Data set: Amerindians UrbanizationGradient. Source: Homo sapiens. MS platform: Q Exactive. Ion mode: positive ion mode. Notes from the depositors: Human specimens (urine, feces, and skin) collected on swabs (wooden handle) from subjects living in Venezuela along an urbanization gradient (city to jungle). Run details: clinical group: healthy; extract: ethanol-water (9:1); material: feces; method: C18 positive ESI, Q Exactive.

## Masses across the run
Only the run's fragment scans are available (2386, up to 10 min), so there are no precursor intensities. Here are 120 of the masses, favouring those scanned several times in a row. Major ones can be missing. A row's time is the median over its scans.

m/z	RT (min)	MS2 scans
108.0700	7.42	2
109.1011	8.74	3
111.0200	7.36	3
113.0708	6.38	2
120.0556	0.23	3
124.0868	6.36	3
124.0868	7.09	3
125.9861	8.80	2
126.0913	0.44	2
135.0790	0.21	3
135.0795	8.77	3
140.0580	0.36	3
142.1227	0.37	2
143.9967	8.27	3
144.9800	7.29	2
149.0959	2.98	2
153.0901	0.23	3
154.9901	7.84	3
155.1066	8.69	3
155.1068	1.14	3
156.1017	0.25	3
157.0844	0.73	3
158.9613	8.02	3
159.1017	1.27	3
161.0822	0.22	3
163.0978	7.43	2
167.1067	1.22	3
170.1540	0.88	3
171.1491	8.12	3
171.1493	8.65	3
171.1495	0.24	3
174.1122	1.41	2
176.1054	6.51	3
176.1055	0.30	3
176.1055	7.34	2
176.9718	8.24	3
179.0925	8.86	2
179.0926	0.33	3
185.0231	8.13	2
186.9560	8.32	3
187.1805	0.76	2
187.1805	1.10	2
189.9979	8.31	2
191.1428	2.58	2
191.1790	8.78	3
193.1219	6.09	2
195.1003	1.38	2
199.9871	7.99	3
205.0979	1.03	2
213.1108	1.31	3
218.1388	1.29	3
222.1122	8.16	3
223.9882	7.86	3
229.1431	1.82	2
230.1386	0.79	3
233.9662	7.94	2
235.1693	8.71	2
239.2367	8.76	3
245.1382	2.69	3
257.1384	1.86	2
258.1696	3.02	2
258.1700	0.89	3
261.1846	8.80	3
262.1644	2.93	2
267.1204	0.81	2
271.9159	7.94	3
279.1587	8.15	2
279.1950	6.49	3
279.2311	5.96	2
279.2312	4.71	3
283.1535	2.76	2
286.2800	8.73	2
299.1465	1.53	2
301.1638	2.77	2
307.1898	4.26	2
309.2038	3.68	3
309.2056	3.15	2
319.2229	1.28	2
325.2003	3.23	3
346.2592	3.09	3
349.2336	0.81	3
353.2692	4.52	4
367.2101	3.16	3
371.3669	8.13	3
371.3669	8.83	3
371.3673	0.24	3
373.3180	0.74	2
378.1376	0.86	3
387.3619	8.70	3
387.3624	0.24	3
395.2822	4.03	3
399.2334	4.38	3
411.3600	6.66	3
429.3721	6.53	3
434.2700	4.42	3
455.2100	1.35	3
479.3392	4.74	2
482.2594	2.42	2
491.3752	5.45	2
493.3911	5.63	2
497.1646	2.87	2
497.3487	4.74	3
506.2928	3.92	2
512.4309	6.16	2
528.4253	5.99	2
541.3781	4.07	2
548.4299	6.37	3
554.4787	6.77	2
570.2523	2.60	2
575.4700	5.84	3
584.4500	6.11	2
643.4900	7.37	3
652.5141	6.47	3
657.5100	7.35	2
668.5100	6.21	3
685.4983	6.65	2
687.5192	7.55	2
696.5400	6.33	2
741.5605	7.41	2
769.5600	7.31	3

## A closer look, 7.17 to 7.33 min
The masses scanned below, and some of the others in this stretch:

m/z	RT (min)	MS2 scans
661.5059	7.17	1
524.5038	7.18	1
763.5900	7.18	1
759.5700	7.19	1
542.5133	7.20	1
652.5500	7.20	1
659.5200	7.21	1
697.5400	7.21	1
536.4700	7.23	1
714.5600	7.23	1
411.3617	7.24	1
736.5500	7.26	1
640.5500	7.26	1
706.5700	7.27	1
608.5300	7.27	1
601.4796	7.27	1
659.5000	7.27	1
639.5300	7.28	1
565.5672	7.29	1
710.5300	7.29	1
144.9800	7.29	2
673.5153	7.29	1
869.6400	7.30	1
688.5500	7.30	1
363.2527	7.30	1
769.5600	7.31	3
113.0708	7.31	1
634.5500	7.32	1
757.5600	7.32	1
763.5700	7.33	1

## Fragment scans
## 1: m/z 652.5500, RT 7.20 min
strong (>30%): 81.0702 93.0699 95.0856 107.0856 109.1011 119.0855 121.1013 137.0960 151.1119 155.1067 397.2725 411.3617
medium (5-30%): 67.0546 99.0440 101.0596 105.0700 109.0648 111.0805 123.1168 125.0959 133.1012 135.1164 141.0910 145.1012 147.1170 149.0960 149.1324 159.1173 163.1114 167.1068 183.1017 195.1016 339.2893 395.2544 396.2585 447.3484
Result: Best ion formula, uncertain: C37H75NNaO6+. This ion alone may not settle the call. Estimated probability 0.57.
Assigned peaks:
  67.0546 = C5H7+
  81.0702 = C6H9+
  93.0699 = C7H9+
  95.0856 = C7H11+
  99.0440 = C5H7O2+
  101.0596 = C5H9O2+
  105.0700 = C8H9+
  107.0856 = C8H11+
  109.0648 = C7H9O+
  109.1011 = C8H13+
  111.0805 = C7H11O+
  119.0855 = C9H11+
  123.1168 = C9H15+
  137.0960 = C9H13O+
  141.0910 = C8H13O2+
  149.0960 = C10H13O+
  149.1324 = C11H17+
  151.1119 = C10H15O+
  155.1067 = C9H15O2+
  159.1173 = C12H15+
  163.1114 = C11H15O+
  167.1068 = C10H15O2+
  183.1017 = C10H15O3+
  195.1016 = C11H15O3+

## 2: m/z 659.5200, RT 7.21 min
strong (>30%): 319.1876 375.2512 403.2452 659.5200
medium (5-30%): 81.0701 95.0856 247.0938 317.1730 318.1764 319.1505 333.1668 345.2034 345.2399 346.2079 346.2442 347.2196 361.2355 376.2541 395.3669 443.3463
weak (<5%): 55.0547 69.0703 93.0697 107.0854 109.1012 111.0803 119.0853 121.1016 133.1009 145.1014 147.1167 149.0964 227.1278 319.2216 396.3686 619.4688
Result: Best ion formula, uncertain: C39H72NaO6+.
Assigned peaks:
  81.0701 = C6H9+
  95.0856 = C7H11+
  107.0854 = C8H11+
  247.0938 = C12H16NaO4+
  319.1505 = C16H24NaO5+
  319.1876 = C17H28NaO4+
  333.1668 = C17H26NaO5+
  345.2034 = C19H30NaO4+
  345.2399 = C20H34NaO3+
  375.2512 = C21H36NaO4+
  403.2452 = C22H36NaO5+
  659.5200 = C39H72NaO6+ precursor

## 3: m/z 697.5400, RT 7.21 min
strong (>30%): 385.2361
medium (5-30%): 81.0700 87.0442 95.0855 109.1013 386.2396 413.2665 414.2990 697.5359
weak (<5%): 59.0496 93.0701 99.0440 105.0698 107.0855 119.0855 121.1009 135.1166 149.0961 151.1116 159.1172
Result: The ion is C44H73O6+. This ion alone may not settle the call. Estimated probability 0.94.
Assigned peaks:
  59.0496 = C3H7O+
  81.0700 = C6H9+
  87.0442 = C4H7O2+
  95.0855 = C7H11+
  107.0855 = C8H11+
  109.1013 = C8H13+
  385.2361 = C24H33O4+
  413.2665 = C26H37O4+
  697.5359 = C44H73O6+ precursor

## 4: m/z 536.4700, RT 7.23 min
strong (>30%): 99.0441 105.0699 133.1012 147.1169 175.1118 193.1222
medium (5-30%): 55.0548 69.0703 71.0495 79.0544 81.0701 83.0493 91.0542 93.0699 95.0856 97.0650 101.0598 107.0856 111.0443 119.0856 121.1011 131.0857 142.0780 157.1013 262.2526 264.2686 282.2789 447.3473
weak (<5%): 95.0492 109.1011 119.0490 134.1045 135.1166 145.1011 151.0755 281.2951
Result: Best ion formula, uncertain: C33H62NO4+. A better scan would help confirm this. Estimated probability 0.59.
Assigned peaks:
  55.0548 = C4H7+
  69.0703 = C5H9+
  71.0495 = C4H7O+
  79.0544 = C6H7+
  81.0701 = C6H9+
  83.0493 = C5H7O+
  91.0542 = C7H7+
  93.0699 = C7H9+
  95.0492 = C6H7O+
  95.0856 = C7H11+
  97.0650 = C6H9O+
  99.0441 = C5H7O2+
  101.0598 = C5H9O2+
  105.0699 = C8H9+
  107.0856 = C8H11+
  109.1011 = C8H13+
  111.0443 = C6H7O2+
  119.0490 = C8H7O+
  119.0856 = C9H11+
  131.0857 = C10H11+
  151.0755 = C9H11O2+
  157.1013 = C12H13+
  175.1118 = C12H15O+
  193.1222 = C12H17O2+
  262.2526 = C18H32N+
  264.2686 = C18H34N+
  282.2789 = C18H36NO+

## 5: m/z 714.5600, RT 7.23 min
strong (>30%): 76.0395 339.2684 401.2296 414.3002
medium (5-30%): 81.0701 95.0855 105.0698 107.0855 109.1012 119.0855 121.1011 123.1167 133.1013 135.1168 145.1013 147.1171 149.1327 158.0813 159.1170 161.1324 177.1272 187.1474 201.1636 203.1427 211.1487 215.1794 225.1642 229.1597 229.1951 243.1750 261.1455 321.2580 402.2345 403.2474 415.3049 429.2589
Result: Ion C44H76NO6+, likely [M+H]+ of C44H75NO6; structure open. Estimated probability 0.86. Likely class: Steroids and steroid derivatives.
Possible structures for C44H75NO6 [M+H]+ (probability):
  CCCCCCCCC=CCCCCCCCC(=O)OC1CCC2(C)C(CCC3C2CC(O)C2(C)C(C(C)CCC(=O)NCC(=O)O)CCC32)C1 (in silico) 0.10
  CCCCCCCCC=CCCCCCCCC(=O)OC1CC2C(CCC3CC(O)CCC32C)C2CCC(C(C)CCC(=O)NCC(=O)O)C12C (in silico) 0.03
  something else 0.87
Assigned peaks:
  76.0395 = C2H6NO2+
  81.0701 = C6H9+
  95.0855 = C7H11+
  105.0698 = C8H9+
  107.0855 = C8H11+
  109.1012 = C8H13+
  119.0855 = C9H11+
  123.1167 = C9H15+
  149.1327 = C11H17+
  158.0813 = C7H12NO3+
  159.1170 = C12H15+
  161.1324 = C12H17+
  177.1272 = C12H17O+
  187.1474 = C14H19+
  201.1636 = C15H21+
  203.1427 = C14H19O+
  211.1487 = C16H19+
  215.1794 = C16H23+
  225.1642 = C17H21+
  229.1597 = C16H21O+
  229.1951 = C17H25+
  243.1750 = C17H23O+
  321.2580 = C24H33+
  339.2684 = C24H35O+
  403.2474 = C24H35O5+
  414.3002 = C26H40NO3+

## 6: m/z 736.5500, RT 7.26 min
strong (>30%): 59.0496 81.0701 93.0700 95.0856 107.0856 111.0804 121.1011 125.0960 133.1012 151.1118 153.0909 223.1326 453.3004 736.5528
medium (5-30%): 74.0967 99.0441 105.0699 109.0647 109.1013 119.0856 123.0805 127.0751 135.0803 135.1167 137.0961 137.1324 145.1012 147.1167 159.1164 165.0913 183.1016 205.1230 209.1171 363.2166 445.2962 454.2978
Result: Ion C44H75NNaO6+, likely [M+Na]+ of C44H75NO6; structure open. This ion alone may not settle the call. Estimated probability 0.85.
Assigned peaks:
  59.0496 = C3H7O+
  74.0967 = C4H12N+
  81.0701 = C6H9+
  93.0700 = C7H9+
  95.0856 = C7H11+
  99.0441 = C5H7O2+
  105.0699 = C8H9+
  107.0856 = C8H11+
  109.0647 = C7H9O+
  109.1013 = C8H13+
  111.0804 = C7H11O+
  119.0856 = C9H11+
  127.0751 = C7H11O2+
  135.0803 = C9H11O+
  137.0961 = C9H13O+
  137.1324 = C10H17+
  151.1118 = C10H15O+
  153.0909 = C9H13O2+
  159.1164 = C12H15+
  165.0913 = C10H13O2+
  183.1016 = C10H15O3+
  205.1230 = C13H17O2+
  209.1171 = C12H17O3+
  223.1326 = C13H19O3+
  445.2962 = C27H41O5+
  454.2978 = C28H40NO4+
  736.5528 = C44H75NNaO6+ precursor

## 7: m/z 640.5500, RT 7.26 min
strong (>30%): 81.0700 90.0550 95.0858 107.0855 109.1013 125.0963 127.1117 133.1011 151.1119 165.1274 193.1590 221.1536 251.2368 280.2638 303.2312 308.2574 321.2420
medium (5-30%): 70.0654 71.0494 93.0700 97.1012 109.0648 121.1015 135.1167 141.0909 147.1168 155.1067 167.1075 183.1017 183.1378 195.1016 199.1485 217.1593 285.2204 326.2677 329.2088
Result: Formula candidates: C38H74NO6+, score 0.76. Assuming C38H74NO6+: assigned ions: 326.2677 C19H36NO3+, 321.2420 C20H33O3+, 308.2574 C19H34NO2+, 303.2312 C20H31O2+, 285.2204 C20H29O+, 280.2638 C18H34NO+, 251.2368 C17H31O+, 221.1536 C14H21O2+, 217.1593 C15H21O+, 199.1485 C15H19+, 195.1016 C11H15O3+, 193.1590 C13H21O+, 183.1378 C11H19O2+, 183.1017 C10H15O3+, 167.1075 C10H15O2+, 165.1274 C11H17O+, 155.1067 C9H15O2+, 151.1119 C10H15O+, 141.0909 C8H13O2+, 127.1117 C8H15O+, 109.1013 C8H13+, 109.0648 C7H9O+, 107.0855 C8H11+, 97.1012 C7H13+, 95.0858 C7H11+, 93.0700 C7H9+, 81.0700 C6H9+, 71.0494 C4H7O+.

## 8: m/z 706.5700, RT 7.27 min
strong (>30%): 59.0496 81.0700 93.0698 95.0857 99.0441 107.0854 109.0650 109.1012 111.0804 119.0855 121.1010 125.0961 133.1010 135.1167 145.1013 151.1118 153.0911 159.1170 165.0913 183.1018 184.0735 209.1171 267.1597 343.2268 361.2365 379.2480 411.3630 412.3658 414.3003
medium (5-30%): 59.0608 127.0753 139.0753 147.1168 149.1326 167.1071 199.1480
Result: Small ions: 159.1170 C12H15+, 149.1326 C11H17+, 119.0855 C9H11+, 109.1012 C8H13+, 107.0854 C8H11+, 95.0857 C7H11+, 93.0698 C7H9+, 81.0700 C6H9+, 59.0608 C2H7N2+, 59.0496 C3H7O+.

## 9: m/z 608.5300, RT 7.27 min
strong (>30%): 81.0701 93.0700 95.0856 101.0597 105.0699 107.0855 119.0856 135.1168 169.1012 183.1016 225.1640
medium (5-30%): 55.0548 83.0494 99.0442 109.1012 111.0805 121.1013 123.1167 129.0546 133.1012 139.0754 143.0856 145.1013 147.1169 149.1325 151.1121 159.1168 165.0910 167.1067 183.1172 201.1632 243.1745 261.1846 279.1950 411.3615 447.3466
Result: Small ions: 169.1012 C13H13+, 159.1168 C12H15+, 149.1325 C11H17+, 143.0856 C11H11+, 123.1167 C9H15+, 119.0856 C9H11+, 109.1012 C8H13+, 107.0855 C8H11+, 105.0699 C8H9+, 95.0856 C7H11+, 93.0700 C7H9+, 81.0701 C6H9+, 55.0548 C4H7+.

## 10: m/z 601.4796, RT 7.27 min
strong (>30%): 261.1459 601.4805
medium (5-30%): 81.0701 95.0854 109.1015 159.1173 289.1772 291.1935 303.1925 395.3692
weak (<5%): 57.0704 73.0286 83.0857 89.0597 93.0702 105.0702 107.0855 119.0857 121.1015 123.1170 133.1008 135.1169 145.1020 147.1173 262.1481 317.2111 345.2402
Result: Best ion formula, uncertain: C36H66NaO5+. This ion alone may not settle the call. Estimated probability 0.63.
Assigned peaks:
  81.0701 = C6H9+
  95.0854 = C7H11+
  109.1015 = C8H13+
  159.1173 = C12H15+
  261.1459 = C14H22NaO3+
  289.1772 = C16H26NaO3+
  291.1935 = C16H28NaO3+
  303.1925 = C17H28NaO3+
  601.4805 = C36H66NaO5+ precursor

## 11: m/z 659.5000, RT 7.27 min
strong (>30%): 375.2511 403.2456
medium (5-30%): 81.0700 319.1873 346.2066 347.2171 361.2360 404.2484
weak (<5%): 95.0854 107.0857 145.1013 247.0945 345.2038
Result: Best ion formula, uncertain: C42H68NaO4+. Some main peaks are unassigned, so the spectrum may be mixed.

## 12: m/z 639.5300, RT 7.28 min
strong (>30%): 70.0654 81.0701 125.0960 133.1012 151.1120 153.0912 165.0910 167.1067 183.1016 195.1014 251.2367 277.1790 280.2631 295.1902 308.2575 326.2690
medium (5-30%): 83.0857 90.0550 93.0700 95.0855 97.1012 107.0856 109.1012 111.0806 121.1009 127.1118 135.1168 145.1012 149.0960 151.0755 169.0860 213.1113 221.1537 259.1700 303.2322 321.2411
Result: Formula candidates: C37H71N2O6+, score 0.18. Small ions: 109.1012 C8H13+, 107.0856 C8H11+, 97.1012 C7H13+, 95.0855 C7H11+, 93.0700 C7H9+, 90.0550 C3H8NO2+, 83.0857 C6H11+, 81.0701 C6H9+, 70.0654 C4H8N+.

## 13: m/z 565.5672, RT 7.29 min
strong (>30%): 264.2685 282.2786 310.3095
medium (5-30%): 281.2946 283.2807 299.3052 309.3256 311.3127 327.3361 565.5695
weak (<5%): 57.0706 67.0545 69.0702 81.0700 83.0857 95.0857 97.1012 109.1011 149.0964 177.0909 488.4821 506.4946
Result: Likely N-[2-(hexadecanoylamino)ethyl]octadecanamide, CCCCCCCCCCCCCCCCCC(=O)NCCNC(=O)CCCCCCCCCCCCCCC or a close isomer (C36H72N2O2, [M+H]+). Estimated probability 0.72.
Assigned peaks:
  95.0857 = C7H11+
  264.2685 = C18H34N+
  281.2946 = C18H37N2+
  282.2786 = C18H36NO+
  299.3052 = C18H39N2O+
  309.3256 = C20H41N2+
  310.3095 = C20H40NO+
  327.3361 = C20H43N2O+
  565.5695 = C36H73N2O2+ precursor

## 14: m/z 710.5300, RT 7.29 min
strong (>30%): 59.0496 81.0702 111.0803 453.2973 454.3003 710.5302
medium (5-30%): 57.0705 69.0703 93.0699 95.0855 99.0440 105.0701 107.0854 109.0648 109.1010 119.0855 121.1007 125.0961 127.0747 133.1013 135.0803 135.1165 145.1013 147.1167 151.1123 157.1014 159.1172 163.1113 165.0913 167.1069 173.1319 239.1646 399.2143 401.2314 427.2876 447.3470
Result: Formula candidates: C37H77NO9P+, score 0.16. Small ions: 159.1172 C12H15+, 157.1014 C12H13+, 151.1123 C10H15O+, 119.0855 C9H11+, 109.1010 C8H13+, 107.0854 C8H11+, 105.0701 C8H9+, 95.0855 C7H11+, 93.0699 C7H9+, 81.0702 C6H9+, 69.0703 C5H9+, 59.0496 C3H7O+, 57.0705 C4H9+.

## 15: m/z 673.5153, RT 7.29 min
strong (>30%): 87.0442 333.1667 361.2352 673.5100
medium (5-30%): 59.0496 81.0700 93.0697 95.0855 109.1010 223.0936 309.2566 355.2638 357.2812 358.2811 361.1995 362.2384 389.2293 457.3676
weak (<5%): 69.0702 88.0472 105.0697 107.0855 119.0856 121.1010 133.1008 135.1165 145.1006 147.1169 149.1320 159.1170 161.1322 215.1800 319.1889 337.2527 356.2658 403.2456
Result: Small ions: 109.1010 C8H13+, 95.0855 C7H11+, 93.0697 C7H9+, 87.0442 C4H7O2+, 81.0700 C6H9+, 59.0496 C3H7O+.

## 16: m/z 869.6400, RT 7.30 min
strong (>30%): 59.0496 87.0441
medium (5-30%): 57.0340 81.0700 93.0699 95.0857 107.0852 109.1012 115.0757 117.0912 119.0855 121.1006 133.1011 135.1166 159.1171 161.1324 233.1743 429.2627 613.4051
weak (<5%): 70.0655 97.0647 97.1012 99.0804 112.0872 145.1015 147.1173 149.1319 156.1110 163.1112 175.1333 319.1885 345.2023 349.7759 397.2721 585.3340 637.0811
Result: Small ions: 161.1324 C12H17+, 159.1171 C12H15+, 119.0855 C9H11+, 109.1012 C8H13+, 107.0852 C8H11+, 95.0857 C7H11+, 93.0699 C7H9+, 87.0441 C4H7O2+, 81.0700 C6H9+, 59.0496 C3H7O+, 57.0340 C3H5O+.

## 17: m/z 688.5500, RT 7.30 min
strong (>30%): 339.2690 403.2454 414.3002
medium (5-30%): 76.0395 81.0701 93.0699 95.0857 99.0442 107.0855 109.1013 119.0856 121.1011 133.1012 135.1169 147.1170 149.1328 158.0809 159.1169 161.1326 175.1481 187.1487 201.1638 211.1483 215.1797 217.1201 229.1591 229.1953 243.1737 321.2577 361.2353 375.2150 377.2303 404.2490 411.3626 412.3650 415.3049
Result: Best ion formula, uncertain: C42H74NO6+. Estimated probability 0.64.
Assigned peaks:
  76.0395 = C2H6NO2+
  81.0701 = C6H9+
  93.0699 = C7H9+
  95.0857 = C7H11+
  99.0442 = C5H7O2+
  107.0855 = C8H11+
  109.1013 = C8H13+
  119.0856 = C9H11+
  149.1328 = C11H17+
  158.0809 = C7H12NO3+
  159.1169 = C12H15+
  161.1326 = C12H17+
  175.1481 = C13H19+
  187.1487 = C14H19+
  201.1638 = C15H21+
  211.1483 = C16H19+
  215.1797 = C16H23+
  229.1591 = C16H21O+
  229.1953 = C17H25+
  243.1737 = C17H23O+
  321.2577 = C24H33+
  339.2690 = C24H35O+
  361.2353 = C22H33O4+
  375.2150 = C22H31O5+
  377.2303 = C22H33O5+
  403.2454 = C24H35O5+
  411.3626 = C29H47O+
  414.3002 = C26H40NO3+

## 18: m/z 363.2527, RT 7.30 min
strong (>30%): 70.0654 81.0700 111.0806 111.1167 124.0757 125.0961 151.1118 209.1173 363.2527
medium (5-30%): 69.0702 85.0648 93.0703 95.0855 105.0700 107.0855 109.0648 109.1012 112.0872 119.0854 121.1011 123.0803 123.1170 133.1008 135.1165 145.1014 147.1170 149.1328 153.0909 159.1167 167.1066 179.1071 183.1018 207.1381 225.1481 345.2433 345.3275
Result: Losses from the precursor: H2O to 345.2433. Small ions: 159.1167 C12H15+, 149.1328 C11H17+, 123.1170 C9H15+, 119.0854 C9H11+, 111.1167 C8H15+, 109.1012 C8H13+, 107.0855 C8H11+, 105.0700 C8H9+, 95.0855 C7H11+, 93.0703 C7H9+, 81.0700 C6H9+, 70.0654 C4H8N+, 69.0702 C5H9+.

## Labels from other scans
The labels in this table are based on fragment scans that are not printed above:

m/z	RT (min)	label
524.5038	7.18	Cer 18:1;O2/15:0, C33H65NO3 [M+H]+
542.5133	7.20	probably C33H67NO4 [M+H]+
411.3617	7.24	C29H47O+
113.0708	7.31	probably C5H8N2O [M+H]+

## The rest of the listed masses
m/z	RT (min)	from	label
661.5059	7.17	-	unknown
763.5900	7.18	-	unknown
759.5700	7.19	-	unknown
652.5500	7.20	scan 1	tentatively C37H75NNaO6+
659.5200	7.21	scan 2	tentatively C39H72NaO6+
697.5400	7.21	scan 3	probably C44H73O6+
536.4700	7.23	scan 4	tentatively C33H62NO4+
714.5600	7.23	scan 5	probably C44H75NO6 [M+H]+
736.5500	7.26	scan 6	probably C44H75NO6 [M+Na]+
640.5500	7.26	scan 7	unknown
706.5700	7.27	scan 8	unknown
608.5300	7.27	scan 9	unknown
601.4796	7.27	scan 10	tentatively C36H66NaO5+
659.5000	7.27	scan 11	tentatively C42H68NaO4+ (the spectrum may be mixed)
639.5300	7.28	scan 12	unknown
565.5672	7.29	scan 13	likely N-[2-(hexadecanoylamino)ethyl]octadecanamide or an isomer, C36H72N2O2 [M+H]+, usually a lab contaminant
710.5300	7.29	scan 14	unknown
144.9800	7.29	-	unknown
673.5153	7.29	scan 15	unknown
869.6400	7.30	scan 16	unknown
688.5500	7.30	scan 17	tentatively C42H74NO6+
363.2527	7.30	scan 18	unknown
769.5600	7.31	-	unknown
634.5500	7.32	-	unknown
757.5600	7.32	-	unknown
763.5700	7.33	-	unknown